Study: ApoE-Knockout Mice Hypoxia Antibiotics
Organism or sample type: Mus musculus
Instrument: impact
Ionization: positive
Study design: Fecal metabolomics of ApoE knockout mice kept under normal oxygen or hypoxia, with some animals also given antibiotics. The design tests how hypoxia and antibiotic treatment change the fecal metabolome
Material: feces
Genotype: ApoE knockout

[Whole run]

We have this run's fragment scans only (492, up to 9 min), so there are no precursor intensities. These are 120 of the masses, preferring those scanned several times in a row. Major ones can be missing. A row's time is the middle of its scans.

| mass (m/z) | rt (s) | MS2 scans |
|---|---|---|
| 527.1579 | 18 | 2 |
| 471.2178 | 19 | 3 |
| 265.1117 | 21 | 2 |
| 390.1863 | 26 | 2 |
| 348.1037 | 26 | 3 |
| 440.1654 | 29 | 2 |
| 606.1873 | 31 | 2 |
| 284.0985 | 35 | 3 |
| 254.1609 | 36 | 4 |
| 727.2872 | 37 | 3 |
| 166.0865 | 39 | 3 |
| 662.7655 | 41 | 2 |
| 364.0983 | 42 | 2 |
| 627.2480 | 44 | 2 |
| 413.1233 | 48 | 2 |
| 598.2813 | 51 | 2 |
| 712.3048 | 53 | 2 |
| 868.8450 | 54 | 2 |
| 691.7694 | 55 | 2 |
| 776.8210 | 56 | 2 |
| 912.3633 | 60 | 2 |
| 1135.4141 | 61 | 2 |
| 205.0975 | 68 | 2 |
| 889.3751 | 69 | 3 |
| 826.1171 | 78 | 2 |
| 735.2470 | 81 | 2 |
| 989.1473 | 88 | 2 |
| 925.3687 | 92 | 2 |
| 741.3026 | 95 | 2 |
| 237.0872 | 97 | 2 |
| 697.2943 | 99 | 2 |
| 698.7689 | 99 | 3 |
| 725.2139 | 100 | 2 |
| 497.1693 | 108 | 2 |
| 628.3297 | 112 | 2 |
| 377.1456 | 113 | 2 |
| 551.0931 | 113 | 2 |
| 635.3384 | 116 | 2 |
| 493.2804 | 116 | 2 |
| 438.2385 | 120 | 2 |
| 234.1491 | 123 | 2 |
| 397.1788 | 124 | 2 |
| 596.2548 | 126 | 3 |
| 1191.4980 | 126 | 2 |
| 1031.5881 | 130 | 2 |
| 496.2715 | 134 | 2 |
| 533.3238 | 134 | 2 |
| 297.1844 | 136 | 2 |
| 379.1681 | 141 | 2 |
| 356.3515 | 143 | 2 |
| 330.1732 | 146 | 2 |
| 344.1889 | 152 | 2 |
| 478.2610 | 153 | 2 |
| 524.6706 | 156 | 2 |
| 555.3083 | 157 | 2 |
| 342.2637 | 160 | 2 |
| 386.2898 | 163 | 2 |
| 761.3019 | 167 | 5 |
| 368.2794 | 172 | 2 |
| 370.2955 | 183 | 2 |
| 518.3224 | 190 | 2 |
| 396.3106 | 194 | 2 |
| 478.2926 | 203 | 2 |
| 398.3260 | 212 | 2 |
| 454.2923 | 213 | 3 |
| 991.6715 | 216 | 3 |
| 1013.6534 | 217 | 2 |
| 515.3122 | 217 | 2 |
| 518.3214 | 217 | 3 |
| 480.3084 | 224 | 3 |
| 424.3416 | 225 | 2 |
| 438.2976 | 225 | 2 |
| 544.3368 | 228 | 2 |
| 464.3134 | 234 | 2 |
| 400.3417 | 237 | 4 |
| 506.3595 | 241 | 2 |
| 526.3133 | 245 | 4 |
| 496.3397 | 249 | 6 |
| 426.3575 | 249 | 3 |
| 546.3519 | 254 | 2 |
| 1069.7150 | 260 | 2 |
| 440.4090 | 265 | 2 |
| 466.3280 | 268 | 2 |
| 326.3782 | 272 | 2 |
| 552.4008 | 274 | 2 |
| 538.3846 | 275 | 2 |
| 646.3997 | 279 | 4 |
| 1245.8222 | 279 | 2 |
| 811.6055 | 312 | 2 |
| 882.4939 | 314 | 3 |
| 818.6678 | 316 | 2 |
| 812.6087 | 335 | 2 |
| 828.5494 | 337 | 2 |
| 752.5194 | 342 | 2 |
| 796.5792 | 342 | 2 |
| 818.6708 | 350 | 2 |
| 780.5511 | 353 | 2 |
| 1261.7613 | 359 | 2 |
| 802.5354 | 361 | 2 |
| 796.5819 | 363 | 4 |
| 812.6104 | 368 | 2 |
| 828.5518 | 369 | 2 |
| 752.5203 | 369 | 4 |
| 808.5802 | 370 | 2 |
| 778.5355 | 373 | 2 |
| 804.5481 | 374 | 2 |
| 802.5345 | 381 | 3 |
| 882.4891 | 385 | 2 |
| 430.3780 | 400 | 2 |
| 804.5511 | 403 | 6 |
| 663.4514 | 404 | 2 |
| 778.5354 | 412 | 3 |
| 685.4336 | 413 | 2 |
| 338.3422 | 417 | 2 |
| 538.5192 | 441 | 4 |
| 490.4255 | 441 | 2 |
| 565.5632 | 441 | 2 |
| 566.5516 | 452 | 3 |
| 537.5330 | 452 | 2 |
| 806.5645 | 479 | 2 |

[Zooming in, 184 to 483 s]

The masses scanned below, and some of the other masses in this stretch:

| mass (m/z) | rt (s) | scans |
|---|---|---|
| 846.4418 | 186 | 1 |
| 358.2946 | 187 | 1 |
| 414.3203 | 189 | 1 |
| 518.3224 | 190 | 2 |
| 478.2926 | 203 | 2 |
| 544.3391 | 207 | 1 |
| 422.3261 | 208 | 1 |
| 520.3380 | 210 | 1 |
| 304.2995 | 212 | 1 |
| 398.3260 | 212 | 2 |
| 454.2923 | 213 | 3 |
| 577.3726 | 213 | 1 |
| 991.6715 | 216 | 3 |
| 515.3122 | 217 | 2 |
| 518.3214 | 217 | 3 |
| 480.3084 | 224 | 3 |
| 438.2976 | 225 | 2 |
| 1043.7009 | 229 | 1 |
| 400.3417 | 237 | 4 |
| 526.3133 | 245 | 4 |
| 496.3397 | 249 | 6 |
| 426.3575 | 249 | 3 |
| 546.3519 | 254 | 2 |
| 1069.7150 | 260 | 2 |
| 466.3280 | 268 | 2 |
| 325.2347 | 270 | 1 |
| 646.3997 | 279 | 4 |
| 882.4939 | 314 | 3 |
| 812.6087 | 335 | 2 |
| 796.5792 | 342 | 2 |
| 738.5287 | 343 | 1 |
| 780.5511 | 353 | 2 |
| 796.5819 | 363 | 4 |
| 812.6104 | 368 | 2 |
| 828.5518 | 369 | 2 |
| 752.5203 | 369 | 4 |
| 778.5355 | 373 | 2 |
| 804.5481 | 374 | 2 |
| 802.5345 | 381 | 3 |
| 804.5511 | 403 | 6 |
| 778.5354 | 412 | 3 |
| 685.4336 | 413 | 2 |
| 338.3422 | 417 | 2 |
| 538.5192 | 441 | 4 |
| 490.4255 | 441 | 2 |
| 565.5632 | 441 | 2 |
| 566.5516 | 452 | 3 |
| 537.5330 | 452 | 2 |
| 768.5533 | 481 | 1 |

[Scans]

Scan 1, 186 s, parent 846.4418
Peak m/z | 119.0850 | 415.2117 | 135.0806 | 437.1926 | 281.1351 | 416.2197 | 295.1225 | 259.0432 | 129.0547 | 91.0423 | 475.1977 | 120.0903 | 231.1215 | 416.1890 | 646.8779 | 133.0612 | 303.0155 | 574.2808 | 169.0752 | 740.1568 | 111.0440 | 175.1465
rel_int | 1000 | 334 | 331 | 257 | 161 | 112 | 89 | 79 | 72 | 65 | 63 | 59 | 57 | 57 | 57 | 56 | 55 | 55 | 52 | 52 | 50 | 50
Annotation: Ion formula probably C48H64NO12+. This ion alone may not settle the call.
Peak formulas, by exact mass:
m/z 111.0440 C6H7O2+
m/z 119.0850 C9H11+
m/z 129.0547 C6H9O3+
m/z 135.0806 C9H11O+
m/z 231.1215 C11H19O5+
m/z 259.0432 C10H11O8+
m/z 415.2117 C24H31O6+
m/z 416.1890 C19H30NO9+
m/z 416.2197 C27H30NO3+
m/z 437.1926 C26H29O6+
m/z 574.2808 C34H40NO7+

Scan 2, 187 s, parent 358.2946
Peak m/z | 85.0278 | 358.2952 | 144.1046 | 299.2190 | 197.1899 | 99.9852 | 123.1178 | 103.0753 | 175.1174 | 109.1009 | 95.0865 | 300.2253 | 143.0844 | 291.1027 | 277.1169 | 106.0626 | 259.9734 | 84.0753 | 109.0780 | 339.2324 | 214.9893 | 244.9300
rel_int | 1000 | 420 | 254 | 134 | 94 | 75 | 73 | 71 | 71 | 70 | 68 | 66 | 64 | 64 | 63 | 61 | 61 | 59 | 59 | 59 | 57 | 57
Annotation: Ion formula probably C20H40NO4+. Class: Fatty Acyls.
Peak formulas, by exact mass:
m/z 85.0278 C4H5O2+
m/z 103.0753 C5H11O2+
m/z 109.1009 C8H13+
m/z 143.0844 C11H11+
m/z 197.1899 C13H25O+
m/z 358.2952 C20H40NO4+ precursor

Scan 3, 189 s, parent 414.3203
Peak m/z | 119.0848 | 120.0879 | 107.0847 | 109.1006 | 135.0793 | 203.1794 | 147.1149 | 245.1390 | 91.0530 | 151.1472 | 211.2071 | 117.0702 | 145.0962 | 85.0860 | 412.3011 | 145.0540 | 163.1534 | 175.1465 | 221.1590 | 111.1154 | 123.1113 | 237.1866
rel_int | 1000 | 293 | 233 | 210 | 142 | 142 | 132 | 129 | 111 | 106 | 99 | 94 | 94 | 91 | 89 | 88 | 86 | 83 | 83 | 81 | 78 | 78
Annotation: Ion formula probably C23H44NO5+.
Peak formulas, by exact mass:
m/z 107.0847 C8H11+
m/z 109.1006 C8H13+
m/z 117.0702 C9H9+
m/z 119.0848 C9H11+
m/z 135.0793 C9H11O+
m/z 151.1472 C11H19+
m/z 203.1794 C15H23+
m/z 245.1390 C12H21O5+

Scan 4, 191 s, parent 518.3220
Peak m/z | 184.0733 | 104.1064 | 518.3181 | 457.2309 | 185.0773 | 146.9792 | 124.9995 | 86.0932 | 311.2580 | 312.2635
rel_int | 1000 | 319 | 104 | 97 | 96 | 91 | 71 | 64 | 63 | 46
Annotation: Likely the lipid LPC 18:3 (C26H48NO7P, [M+H]+).
Peak formulas, by exact mass:
m/z 104.1064 C5H14NO+
m/z 124.9995 C2H6O4P+
m/z 184.0733 C5H15NO4P+
m/z 311.2580 C19H35O3+
m/z 518.3181 C26H49NO7P+ precursor

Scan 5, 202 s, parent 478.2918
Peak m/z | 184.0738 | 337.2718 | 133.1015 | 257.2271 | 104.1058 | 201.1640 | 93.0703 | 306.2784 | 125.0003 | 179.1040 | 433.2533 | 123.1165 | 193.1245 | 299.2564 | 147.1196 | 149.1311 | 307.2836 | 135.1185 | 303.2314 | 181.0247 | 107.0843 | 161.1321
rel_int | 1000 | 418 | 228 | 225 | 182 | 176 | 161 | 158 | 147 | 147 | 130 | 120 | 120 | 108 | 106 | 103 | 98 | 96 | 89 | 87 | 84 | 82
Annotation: Ion formula probably C23H45NO7P+. Class: Glycerophospholipids.
Peak formulas, by exact mass:
m/z 93.0703 C7H9+
m/z 123.1165 C9H15+
m/z 125.0003 C2H6O4P+
m/z 133.1015 C10H13+
m/z 161.1321 C12H17+
m/z 181.0247 C5H10O5P+
m/z 184.0738 C5H15NO4P+
m/z 201.1640 C15H21+
m/z 257.2271 C19H29+
m/z 299.2564 C18H35O3+
m/z 303.2314 C20H31O2+
m/z 306.2784 C20H36NO+
m/z 337.2718 C21H37O3+

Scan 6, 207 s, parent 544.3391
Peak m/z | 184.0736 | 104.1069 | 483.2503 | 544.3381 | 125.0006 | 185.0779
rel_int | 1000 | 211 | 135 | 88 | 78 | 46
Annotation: Likely the lipid LPC 20:4 (C28H50NO7P, [M+H]+).
Peak formulas, by exact mass:
m/z 104.1069 C5H14NO+
m/z 125.0006 C2H6O4P+
m/z 184.0736 C5H15NO4P+
m/z 544.3381 C28H51NO7P+ precursor

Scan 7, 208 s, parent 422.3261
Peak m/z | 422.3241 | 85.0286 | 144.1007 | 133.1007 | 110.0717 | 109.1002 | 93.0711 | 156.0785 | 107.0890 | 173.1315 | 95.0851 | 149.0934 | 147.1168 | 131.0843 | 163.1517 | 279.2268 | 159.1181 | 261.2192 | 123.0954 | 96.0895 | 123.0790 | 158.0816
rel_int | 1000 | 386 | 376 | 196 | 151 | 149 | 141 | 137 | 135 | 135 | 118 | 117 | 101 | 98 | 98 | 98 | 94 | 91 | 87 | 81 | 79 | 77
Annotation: Composition C25H44NO4+; not identified further.

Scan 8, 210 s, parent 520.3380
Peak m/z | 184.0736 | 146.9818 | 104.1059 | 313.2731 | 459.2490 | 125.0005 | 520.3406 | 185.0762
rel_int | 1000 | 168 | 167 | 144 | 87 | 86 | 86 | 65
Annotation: A weak lead: LPC 18:2, C26H50NO7P, [M+H]+.
Peak formulas, by exact mass:
m/z 104.1059 C5H14NO+
m/z 125.0005 C2H6O4P+
m/z 184.0736 C5H15NO4P+
m/z 313.2731 C19H37O3+
m/z 520.3406 C26H51NO7P+ precursor

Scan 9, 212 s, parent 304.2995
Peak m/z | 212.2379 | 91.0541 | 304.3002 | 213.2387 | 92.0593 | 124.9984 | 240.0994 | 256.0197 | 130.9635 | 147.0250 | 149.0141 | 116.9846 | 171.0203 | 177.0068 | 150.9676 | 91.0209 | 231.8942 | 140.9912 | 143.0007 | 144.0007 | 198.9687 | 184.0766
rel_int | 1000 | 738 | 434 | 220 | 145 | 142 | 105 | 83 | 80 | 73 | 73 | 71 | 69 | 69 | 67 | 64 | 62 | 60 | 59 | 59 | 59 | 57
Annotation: Composition C21H38N+; not identified further. Class: Benzene and substituted derivatives. This scan alone may not settle the call.
Peak formulas, by exact mass:
m/z 91.0541 C7H7+
m/z 212.2379 C14H30N+ (loss of C7H8)
m/z 304.3002 C21H38N+ precursor

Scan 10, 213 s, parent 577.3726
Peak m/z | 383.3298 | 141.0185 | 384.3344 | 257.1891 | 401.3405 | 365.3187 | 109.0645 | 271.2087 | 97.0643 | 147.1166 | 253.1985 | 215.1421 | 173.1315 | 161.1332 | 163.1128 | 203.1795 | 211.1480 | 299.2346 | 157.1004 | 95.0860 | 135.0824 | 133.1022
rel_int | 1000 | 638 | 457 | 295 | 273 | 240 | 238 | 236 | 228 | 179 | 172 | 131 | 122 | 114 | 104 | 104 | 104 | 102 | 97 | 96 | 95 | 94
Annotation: C33H53O8+; most likely C33H52O8 as [M+H]+. No structure assigned. Class: Steroids and steroid derivatives.
Peak formulas, by exact mass:
m/z 95.0860 C7H11+
m/z 97.0643 C6H9O+
m/z 109.0645 C7H9O+
m/z 141.0185 C6H5O4+
m/z 147.1166 C11H15+
m/z 157.1004 C12H13+
m/z 161.1332 C12H17+
m/z 173.1315 C13H17+
m/z 203.1795 C15H23+
m/z 211.1480 C16H19+
m/z 215.1421 C15H19O+
m/z 257.1891 C18H25O+
m/z 299.2346 C21H31O+
m/z 365.3187 C27H41+
m/z 383.3298 C27H43O+
m/z 401.3405 C27H45O2+

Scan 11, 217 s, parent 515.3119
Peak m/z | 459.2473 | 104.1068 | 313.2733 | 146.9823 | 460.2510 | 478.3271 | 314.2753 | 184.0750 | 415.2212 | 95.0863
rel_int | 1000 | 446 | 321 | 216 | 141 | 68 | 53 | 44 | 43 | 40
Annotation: Mass differences fit C4H8 to 459.2473. Small ions: 104.1068 C5H14NO+. No confident formula. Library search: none.

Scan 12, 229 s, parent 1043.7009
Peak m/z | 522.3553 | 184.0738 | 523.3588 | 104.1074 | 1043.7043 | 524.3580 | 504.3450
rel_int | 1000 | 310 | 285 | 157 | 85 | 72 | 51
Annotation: Composition C52H105N2O14P2+; not identified further. Some main peaks are unassigned, so the spectrum may be mixed.

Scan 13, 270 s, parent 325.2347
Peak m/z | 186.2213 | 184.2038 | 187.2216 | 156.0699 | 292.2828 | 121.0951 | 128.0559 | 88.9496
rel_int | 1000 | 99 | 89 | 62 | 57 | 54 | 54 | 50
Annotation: Ion formula probably C19H33O4+. This scan alone may not settle the call. Some main peaks are unassigned, so the spectrum may be mixed.

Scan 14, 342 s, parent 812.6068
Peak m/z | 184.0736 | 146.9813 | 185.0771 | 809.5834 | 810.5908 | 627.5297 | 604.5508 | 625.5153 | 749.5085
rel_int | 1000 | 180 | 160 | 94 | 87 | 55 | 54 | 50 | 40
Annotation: A weak lead: PC 38:4, C46H84NO8P, [M+H]+. The selected precursor is its M+2 isotope peak.

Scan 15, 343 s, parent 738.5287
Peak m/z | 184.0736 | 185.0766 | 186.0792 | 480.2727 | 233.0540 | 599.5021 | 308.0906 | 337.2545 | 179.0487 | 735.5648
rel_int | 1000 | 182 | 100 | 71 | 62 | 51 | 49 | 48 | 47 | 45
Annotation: Ion formula probably C38H77NO10P+.
Peak formulas, by exact mass:
m/z 179.0487 C13H7O+
m/z 184.0736 C5H15NO4P+
m/z 480.2727 C22H43NO8P+

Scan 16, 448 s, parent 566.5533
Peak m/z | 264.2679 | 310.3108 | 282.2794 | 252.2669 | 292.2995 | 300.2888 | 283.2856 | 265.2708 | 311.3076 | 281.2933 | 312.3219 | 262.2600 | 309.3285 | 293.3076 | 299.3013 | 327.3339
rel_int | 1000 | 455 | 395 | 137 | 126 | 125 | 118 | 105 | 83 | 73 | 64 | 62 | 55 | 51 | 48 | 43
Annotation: A weak lead: Cer 36:1;O2, C36H71NO3, [M+H]+.
Peak formulas, by exact mass:
m/z 252.2669 C17H34N+
m/z 264.2679 C18H34N+
m/z 282.2794 C18H36NO+
m/z 292.2995 C20H38N+
m/z 300.2888 C18H38NO2+
m/z 310.3108 C20H40NO+

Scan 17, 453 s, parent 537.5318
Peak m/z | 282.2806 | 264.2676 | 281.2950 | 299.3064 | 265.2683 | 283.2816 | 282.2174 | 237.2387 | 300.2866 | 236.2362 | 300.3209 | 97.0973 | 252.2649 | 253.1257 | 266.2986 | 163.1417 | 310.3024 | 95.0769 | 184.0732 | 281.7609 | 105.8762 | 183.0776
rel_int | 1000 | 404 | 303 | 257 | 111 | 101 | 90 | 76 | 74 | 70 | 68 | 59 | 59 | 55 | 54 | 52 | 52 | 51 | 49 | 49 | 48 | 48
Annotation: Ion formula probably C34H69N2O2+. This scan alone may not settle the call.

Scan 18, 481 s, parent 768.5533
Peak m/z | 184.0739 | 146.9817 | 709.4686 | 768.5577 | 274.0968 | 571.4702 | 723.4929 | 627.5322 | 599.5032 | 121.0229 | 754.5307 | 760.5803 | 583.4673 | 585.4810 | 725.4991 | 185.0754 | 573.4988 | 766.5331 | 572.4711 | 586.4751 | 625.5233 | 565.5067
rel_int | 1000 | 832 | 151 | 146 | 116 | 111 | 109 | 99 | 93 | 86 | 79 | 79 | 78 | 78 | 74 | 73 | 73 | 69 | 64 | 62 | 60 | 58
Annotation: Ion formula probably C43H79NO8P+. Class: Glycerophospholipids.
Peak formulas, by exact mass:
m/z 184.0739 C5H15NO4P+
m/z 571.4702 C37H63O4+
m/z 583.4673 C31H68O7P+
m/z 599.5032 C39H67O4+
m/z 627.5322 C41H71O4+
m/z 723.4929 C41H72O8P+ (loss of C2H7N)
m/z 768.5577 C43H79NO8P+ precursor

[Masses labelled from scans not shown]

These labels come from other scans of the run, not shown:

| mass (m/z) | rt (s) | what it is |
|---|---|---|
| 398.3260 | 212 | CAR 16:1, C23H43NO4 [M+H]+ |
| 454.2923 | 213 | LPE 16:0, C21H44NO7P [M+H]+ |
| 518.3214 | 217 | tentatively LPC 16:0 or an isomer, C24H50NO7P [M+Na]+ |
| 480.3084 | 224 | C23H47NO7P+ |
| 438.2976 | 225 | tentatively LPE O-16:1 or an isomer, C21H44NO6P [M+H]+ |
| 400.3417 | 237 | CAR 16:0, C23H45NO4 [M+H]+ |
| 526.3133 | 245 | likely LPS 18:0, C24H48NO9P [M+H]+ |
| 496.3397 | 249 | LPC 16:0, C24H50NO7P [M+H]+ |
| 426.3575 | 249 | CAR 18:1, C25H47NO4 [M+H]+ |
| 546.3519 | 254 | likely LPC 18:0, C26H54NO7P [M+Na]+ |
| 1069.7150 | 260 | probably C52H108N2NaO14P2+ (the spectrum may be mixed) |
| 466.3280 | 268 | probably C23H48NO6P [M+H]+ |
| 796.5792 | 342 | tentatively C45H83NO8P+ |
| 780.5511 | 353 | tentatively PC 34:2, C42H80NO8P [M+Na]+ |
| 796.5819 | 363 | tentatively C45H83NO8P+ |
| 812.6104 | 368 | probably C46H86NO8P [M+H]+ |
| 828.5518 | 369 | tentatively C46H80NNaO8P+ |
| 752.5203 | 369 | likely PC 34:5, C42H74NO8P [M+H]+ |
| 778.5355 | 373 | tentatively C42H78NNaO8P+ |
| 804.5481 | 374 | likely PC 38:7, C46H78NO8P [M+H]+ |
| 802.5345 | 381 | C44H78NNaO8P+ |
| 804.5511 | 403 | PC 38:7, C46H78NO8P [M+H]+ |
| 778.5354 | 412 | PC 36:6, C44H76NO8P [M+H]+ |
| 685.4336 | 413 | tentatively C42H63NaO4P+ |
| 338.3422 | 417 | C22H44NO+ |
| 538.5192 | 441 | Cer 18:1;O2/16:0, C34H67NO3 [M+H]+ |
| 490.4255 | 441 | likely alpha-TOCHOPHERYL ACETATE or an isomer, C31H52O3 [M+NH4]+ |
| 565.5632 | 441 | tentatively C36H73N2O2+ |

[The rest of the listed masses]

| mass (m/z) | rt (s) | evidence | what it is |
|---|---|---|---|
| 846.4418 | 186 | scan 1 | tentatively C48H64NO12+ |
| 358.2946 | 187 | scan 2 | tentatively C20H40NO4+ |
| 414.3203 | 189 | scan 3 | tentatively C23H44NO5+ |
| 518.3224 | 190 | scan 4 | likely LPC 18:3, C26H48NO7P [M+H]+ |
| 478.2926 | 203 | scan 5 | tentatively C23H45NO7P+ |
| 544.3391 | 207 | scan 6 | likely LPC 20:4, C28H50NO7P [M+H]+ |
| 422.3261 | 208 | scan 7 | probably C25H44NO4+ |
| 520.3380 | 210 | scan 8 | tentatively LPC 18:2, C26H50NO7P [M+H]+ |
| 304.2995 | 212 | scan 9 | probably C21H38N+ |
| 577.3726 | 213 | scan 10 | probably C33H52O8 [M+H]+ |
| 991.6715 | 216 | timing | probably [2M+H]+ of the molecule that gives 518.3214 (tentatively LPC 16:0 or an isomer) |
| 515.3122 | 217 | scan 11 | unassigned |
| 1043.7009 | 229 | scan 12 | probably C52H105N2O14P2+ (the spectrum may be mixed) |
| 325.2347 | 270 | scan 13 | tentatively C19H33O4+ (the spectrum may be mixed) |
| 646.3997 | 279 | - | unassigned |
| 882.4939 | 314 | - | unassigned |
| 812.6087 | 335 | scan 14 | perhaps an isotope peak of C46H85NO8P+ |
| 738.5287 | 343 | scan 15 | tentatively C38H77NO10P+ |
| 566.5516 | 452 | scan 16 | tentatively Cer 36:1;O2, C36H71NO3 [M+H]+ |
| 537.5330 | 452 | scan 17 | tentatively C34H69N2O2+ |
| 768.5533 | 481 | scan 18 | tentatively C43H79NO8P+ |

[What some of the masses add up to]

- At 217 s, 2 masses probably come from one molecule, tentatively LPC 16:0 or an isomer (C24H50NO7P): 518.3214 [M+Na]+ and 991.6715 [2M+H]+.